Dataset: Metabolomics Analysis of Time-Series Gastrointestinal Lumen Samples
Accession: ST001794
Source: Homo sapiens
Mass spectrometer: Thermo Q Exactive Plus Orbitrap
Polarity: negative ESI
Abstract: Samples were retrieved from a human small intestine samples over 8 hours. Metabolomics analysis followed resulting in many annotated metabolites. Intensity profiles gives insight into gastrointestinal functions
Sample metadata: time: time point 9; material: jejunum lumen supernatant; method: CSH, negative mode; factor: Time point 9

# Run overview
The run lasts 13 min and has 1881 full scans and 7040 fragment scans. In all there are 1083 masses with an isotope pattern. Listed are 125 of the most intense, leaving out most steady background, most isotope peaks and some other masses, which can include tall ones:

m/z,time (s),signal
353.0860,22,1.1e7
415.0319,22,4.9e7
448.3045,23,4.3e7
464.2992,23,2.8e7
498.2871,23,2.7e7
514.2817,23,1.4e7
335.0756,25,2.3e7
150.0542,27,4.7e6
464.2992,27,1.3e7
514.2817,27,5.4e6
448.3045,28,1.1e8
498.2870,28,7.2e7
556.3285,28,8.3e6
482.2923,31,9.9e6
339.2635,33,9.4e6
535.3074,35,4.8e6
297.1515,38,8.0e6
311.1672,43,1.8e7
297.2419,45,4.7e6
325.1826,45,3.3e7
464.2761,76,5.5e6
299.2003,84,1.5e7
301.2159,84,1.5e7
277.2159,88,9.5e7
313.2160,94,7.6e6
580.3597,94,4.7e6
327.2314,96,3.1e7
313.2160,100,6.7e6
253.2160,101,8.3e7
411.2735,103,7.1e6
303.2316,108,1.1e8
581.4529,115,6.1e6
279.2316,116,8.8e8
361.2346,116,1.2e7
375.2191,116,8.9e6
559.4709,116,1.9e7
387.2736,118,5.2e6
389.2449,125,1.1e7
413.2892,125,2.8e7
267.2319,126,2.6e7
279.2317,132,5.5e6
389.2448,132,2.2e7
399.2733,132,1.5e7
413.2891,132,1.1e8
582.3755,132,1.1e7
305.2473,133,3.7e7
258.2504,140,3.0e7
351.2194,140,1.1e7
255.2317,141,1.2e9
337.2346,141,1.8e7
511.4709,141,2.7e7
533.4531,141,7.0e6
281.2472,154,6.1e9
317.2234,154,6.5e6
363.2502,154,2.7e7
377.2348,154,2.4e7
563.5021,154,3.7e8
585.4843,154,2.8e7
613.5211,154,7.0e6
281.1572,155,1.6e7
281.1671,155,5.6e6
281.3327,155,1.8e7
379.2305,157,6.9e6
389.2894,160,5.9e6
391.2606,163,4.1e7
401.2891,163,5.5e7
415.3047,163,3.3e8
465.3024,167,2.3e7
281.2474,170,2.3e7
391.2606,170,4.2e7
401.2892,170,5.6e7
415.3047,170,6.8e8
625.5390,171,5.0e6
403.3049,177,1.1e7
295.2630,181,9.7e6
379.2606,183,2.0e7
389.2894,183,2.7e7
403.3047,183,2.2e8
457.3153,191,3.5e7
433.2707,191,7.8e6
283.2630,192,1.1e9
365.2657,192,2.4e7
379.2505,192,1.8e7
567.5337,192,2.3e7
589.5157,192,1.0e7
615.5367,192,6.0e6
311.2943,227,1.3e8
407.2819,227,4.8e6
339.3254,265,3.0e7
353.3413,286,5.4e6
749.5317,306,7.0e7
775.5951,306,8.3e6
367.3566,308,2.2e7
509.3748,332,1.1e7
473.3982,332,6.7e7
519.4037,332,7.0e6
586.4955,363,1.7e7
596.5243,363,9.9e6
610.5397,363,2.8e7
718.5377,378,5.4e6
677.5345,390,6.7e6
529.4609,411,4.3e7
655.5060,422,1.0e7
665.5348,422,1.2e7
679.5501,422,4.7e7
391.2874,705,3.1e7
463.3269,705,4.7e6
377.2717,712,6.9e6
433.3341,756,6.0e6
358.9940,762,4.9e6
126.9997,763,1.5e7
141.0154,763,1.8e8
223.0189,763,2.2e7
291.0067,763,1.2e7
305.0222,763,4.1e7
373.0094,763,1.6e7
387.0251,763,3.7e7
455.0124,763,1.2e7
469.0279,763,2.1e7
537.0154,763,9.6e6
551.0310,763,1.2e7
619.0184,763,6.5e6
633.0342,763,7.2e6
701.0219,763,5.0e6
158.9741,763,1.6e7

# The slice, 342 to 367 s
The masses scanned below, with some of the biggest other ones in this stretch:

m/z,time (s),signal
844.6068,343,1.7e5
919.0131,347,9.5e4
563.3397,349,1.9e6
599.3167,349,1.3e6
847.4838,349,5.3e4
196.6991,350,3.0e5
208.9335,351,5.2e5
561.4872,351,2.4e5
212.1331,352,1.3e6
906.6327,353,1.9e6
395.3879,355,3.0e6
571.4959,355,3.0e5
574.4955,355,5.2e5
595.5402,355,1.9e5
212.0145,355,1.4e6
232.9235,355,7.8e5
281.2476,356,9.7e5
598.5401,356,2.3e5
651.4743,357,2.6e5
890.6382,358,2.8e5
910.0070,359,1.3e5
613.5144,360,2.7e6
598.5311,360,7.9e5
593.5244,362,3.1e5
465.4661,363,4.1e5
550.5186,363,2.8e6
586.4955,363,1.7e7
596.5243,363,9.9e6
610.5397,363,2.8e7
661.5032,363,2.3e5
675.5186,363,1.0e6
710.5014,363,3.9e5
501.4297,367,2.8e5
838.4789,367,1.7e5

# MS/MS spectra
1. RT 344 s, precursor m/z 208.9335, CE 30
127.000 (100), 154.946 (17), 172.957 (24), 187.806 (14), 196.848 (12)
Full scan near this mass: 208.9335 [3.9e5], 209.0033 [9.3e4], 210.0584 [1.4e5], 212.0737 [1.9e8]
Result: Reads as inorganic or metal-containing ion.

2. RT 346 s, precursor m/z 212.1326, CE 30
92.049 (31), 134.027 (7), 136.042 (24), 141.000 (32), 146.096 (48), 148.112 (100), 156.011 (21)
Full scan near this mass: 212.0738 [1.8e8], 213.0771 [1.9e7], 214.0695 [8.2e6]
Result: Unassigned. The spectrum may be mixed.

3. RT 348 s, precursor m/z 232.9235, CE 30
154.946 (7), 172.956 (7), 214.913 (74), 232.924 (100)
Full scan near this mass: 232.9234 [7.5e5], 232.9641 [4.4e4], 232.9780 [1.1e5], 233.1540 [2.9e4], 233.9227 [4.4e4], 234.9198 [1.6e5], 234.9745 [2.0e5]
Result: Reads as inorganic or metal-containing ion.

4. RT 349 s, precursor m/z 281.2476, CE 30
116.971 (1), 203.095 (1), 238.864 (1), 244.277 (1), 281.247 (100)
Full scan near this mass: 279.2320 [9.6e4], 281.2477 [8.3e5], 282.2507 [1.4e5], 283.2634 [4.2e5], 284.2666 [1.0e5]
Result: The ion is C18H33O2-.

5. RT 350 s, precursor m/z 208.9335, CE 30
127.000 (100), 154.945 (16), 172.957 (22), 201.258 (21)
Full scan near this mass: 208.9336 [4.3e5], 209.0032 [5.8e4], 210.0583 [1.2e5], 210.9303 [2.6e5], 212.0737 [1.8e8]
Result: Reads as inorganic or metal-containing ion. This scan alone may not settle the call.

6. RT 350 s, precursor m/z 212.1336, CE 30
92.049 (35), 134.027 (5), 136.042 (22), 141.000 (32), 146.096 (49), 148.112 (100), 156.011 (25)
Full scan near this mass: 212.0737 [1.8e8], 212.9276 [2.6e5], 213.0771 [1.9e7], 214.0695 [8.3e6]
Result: No annotation. The spectrum may be mixed.

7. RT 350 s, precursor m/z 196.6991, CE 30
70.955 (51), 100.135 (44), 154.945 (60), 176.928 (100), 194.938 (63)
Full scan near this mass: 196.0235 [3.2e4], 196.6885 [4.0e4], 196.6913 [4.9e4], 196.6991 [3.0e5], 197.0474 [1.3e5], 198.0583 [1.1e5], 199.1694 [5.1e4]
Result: Reads as inorganic or metal-containing ion.

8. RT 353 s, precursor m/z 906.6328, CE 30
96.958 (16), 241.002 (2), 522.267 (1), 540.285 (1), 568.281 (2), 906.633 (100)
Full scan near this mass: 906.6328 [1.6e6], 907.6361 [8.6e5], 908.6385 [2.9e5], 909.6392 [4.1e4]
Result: Tentative composition C48H92NO12S-. This scan alone may not settle the call.

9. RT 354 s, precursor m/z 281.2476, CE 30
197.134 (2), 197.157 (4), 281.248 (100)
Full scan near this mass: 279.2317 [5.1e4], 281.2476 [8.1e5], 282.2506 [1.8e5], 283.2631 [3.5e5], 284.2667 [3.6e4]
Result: Tentative composition C18H33O2-.

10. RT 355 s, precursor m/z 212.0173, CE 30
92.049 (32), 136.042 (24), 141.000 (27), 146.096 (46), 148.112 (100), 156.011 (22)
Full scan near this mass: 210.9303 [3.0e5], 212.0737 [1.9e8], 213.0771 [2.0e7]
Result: Unknown. The spectrum may be mixed.

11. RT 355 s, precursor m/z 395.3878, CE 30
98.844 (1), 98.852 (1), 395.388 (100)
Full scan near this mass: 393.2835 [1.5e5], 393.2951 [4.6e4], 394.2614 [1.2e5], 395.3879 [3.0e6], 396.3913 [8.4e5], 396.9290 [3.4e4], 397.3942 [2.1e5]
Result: Tentative composition C26H51O2-. This scan alone may not settle the call.

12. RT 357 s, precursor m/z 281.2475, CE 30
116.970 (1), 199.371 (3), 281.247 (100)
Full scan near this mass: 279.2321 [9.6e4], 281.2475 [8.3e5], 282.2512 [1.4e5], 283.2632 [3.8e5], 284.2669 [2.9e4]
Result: The ion is C18H33O2-. This scan alone may not settle the call.

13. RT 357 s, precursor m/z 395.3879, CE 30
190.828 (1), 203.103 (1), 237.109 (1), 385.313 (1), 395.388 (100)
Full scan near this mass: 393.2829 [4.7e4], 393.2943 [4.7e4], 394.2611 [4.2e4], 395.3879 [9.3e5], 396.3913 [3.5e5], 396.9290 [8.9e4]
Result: Tentative composition C26H51O2-.

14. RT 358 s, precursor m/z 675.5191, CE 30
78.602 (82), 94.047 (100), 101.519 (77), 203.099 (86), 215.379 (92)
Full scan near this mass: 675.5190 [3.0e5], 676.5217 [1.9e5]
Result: The ion is C41H71O7-. This scan alone may not settle the call. Much of the strong signal is not assigned to this ion.

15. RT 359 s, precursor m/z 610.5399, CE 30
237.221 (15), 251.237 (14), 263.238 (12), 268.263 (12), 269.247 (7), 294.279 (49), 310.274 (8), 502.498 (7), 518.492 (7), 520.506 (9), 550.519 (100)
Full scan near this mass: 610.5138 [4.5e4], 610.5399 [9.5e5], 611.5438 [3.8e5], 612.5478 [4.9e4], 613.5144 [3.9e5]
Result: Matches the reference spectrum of Cer 35:1;O2: C35H69NO3, ion [M+CH3COO]-.
Assigned peaks: 237.221 C16H29O-; 251.237 C17H31O-; 263.238 C18H31O-; 268.263 C17H34NO-; 269.247 C17H33O2-; 294.279 C19H36NO-; 310.274 C19H36NO2-; 502.498 C34H64NO-; 518.492 C34H64NO2- loss of C3H8O3; 520.506 C34H66NO2- loss of C3H6O3; 550.519 C35H68NO3- loss of C2H4O2

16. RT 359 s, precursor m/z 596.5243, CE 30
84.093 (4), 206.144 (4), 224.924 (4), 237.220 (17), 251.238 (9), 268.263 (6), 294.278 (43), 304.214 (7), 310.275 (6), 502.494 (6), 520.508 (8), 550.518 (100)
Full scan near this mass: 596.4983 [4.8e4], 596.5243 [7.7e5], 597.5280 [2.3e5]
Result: Appears at about the same time as scan 15, and together they fit one molecule, C35H69NO3, as [M+CH3COO]- there and [M+HCOO]- here. C35H69NO3, [M+HCOO]-: Cer 35:1;O2 or an isomer (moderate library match).
Assigned peaks: 237.220 C16H29O-; 268.263 C17H34NO-; 294.278 C19H36NO-; 310.275 C19H36NO2-; 502.494 C34H64NO- loss of C2H6O4; 520.508 C34H66NO2- loss of C2H4O3; 550.518 C35H68NO3- loss of CH2O2

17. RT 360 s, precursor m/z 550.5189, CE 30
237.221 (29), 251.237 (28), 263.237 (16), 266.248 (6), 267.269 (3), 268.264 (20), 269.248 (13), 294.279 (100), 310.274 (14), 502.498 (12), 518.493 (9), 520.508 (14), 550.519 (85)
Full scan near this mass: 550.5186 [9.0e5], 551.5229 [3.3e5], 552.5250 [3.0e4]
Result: Appears at about the same time as scan 15, and together they fit one molecule, C35H69NO3, as [M+CH3COO]- there and [M-H]- here. Cer 35:1;O2, C35H69NO3, [M-H]- (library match).
Assigned peaks: 237.221 C16H29O-; 251.237 C17H31O-; 263.237 C18H31O-; 268.264 C17H34NO-; 269.248 C17H33O2-; 294.279 C19H36NO-; 310.274 C19H36NO2-; 502.498 C34H64NO- loss of CH4O2; 518.493 C34H64NO2- loss of CH4O; 520.508 C34H66NO2- loss of CH2O; 550.519 C35H68NO3- (precursor)

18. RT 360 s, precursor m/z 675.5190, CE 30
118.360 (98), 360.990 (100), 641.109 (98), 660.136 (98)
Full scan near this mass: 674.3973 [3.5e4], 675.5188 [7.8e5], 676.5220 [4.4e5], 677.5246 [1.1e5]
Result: The ion is C41H71O7-. This scan alone may not settle the call. Much of the strong signal is not assigned to this ion.

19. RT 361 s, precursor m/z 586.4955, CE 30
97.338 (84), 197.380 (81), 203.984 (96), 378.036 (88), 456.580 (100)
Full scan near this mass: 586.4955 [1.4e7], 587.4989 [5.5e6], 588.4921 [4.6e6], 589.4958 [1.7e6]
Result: Comes out with scan 15, and together they fit one molecule, C35H69NO3, as [M+CH3COO]- there and [M+Cl]- here. The ion is then C35H69ClNO3-.

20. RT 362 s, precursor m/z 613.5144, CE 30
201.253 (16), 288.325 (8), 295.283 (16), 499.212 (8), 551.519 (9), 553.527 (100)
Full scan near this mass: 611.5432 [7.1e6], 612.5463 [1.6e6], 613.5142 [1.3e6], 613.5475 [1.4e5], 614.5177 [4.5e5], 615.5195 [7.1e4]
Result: Formula candidates: C35H69N2O6-, score 0.13.

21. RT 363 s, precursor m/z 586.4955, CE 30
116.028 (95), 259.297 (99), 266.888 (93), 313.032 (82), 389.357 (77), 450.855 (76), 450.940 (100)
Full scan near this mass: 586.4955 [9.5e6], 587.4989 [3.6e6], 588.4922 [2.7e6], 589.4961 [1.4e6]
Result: Elutes with scan 15, and together they fit one molecule, C35H69NO3, as [M+CH3COO]- there and [M+Cl]- here. That would make the ion C35H69ClNO3-.

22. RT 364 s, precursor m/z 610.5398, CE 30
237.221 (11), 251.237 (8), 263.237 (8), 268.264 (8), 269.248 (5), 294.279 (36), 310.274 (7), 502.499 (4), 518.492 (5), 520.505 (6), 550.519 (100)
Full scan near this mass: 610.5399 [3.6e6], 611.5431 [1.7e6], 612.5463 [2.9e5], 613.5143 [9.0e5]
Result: [M+CH3COO]- of Cer 35:1;O2, C35H69NO3; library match, given at the level the spectrum supports.
Assigned peaks: 237.221 C16H29O-; 251.237 C17H31O-; 263.237 C18H31O-; 268.264 C17H34NO-; 269.248 C17H33O2-; 294.279 C19H36NO-; 518.492 C34H64NO2- loss of C3H8O3; 520.505 C34H66NO2- loss of C3H6O3; 550.519 C35H68NO3- loss of C2H4O2

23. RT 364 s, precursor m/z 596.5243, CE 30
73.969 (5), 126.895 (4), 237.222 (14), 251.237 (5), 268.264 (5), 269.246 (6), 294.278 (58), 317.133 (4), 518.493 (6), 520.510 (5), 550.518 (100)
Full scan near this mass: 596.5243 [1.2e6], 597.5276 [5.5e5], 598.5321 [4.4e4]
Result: Appears at about the same time as scan 15, and the two masses fit one molecule, C35H69NO3, as [M+CH3COO]- there and [M+HCOO]- here. C35H69NO3, [M+HCOO]-: Cer 35:1;O2 or an isomer (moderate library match). Sum composition; the individual chains are not resolved.
Assigned peaks: 251.237 C17H31O-; 268.264 C17H34NO-; 294.278 C19H36NO-; 550.518 C35H68NO3- loss of CH2O2

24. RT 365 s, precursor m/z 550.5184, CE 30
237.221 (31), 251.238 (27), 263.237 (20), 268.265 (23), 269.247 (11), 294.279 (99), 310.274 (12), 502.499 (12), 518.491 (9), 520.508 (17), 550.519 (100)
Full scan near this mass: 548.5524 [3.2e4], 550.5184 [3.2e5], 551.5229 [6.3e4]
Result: Comes out with scan 15, and together they fit one molecule, C35H69NO3, as [M+CH3COO]- there and [M-H]- here. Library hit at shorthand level: Cer 35:1;O2 | C35H69NO3 | [M-H]-.
Assigned peaks: 237.221 C16H29O-; 251.238 C17H31O-; 263.237 C18H31O-; 269.247 C17H33O2-; 294.279 C19H36NO-; 310.274 C19H36NO2-; 502.499 C34H64NO- loss of CH4O2; 518.491 C34H64NO2- loss of CH4O; 520.508 C34H66NO2- loss of CH2O; 550.519 C35H68NO3- (precursor)

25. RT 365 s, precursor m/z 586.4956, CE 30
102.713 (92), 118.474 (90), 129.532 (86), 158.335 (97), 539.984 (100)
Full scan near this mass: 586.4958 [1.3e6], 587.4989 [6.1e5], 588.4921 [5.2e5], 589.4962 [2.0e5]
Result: Appears at about the same time as scan 15, and together they fit one molecule, C35H69NO3, as [M+CH3COO]- there and [M+Cl]- here. That would make the ion C35H69ClNO3-.

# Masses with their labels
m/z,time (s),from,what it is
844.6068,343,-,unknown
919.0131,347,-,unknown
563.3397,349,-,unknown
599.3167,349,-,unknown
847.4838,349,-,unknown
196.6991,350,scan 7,probably an inorganic or metal-containing ion
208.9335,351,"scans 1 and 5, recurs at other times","probably an inorganic or metal-containing ion (perhaps background, or a peak's tail)"
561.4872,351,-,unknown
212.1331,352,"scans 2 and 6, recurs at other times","unknown (perhaps background, or a peak's tail)"
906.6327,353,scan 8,tentatively C48H92NO12S-
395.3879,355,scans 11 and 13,tentatively C26H51O2-
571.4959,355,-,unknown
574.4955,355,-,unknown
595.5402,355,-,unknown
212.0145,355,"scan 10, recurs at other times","unknown (perhaps background, or a peak's tail)"
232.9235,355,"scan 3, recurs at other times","probably an inorganic or metal-containing ion (perhaps background, or a peak's tail)"
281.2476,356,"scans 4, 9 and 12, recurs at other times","probably C18H33O2- (perhaps background, or a peak's tail)"
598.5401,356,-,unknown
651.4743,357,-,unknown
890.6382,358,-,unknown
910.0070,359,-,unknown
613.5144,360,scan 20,unknown
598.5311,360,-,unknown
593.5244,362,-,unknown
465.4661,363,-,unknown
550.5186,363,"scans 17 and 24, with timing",probably [M-H]- of the molecule that gives 610.5397 (putatively Cer 35:1;O2)
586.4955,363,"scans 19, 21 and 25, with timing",probably [M+Cl]- of the molecule that gives 610.5397 (putatively Cer 35:1;O2)
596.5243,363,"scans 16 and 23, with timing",probably [M+HCOO]- of the molecule that gives 610.5397 (putatively Cer 35:1;O2)
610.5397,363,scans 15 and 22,"putatively Cer 35:1;O2, C35H69NO3 [M+CH3COO]-"
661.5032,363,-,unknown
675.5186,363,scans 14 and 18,probably C41H71O7- (the spectrum may be mixed)
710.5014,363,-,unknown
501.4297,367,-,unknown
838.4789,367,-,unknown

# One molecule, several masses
- At 363 s, 4 masses probably come from one molecule, putatively Cer 35:1;O2 (C35H69NO3): 610.5397 [M+CH3COO]-, 550.5186 [M-H]-, 596.5243 [M+HCOO]- and 586.4955 [M+Cl]-.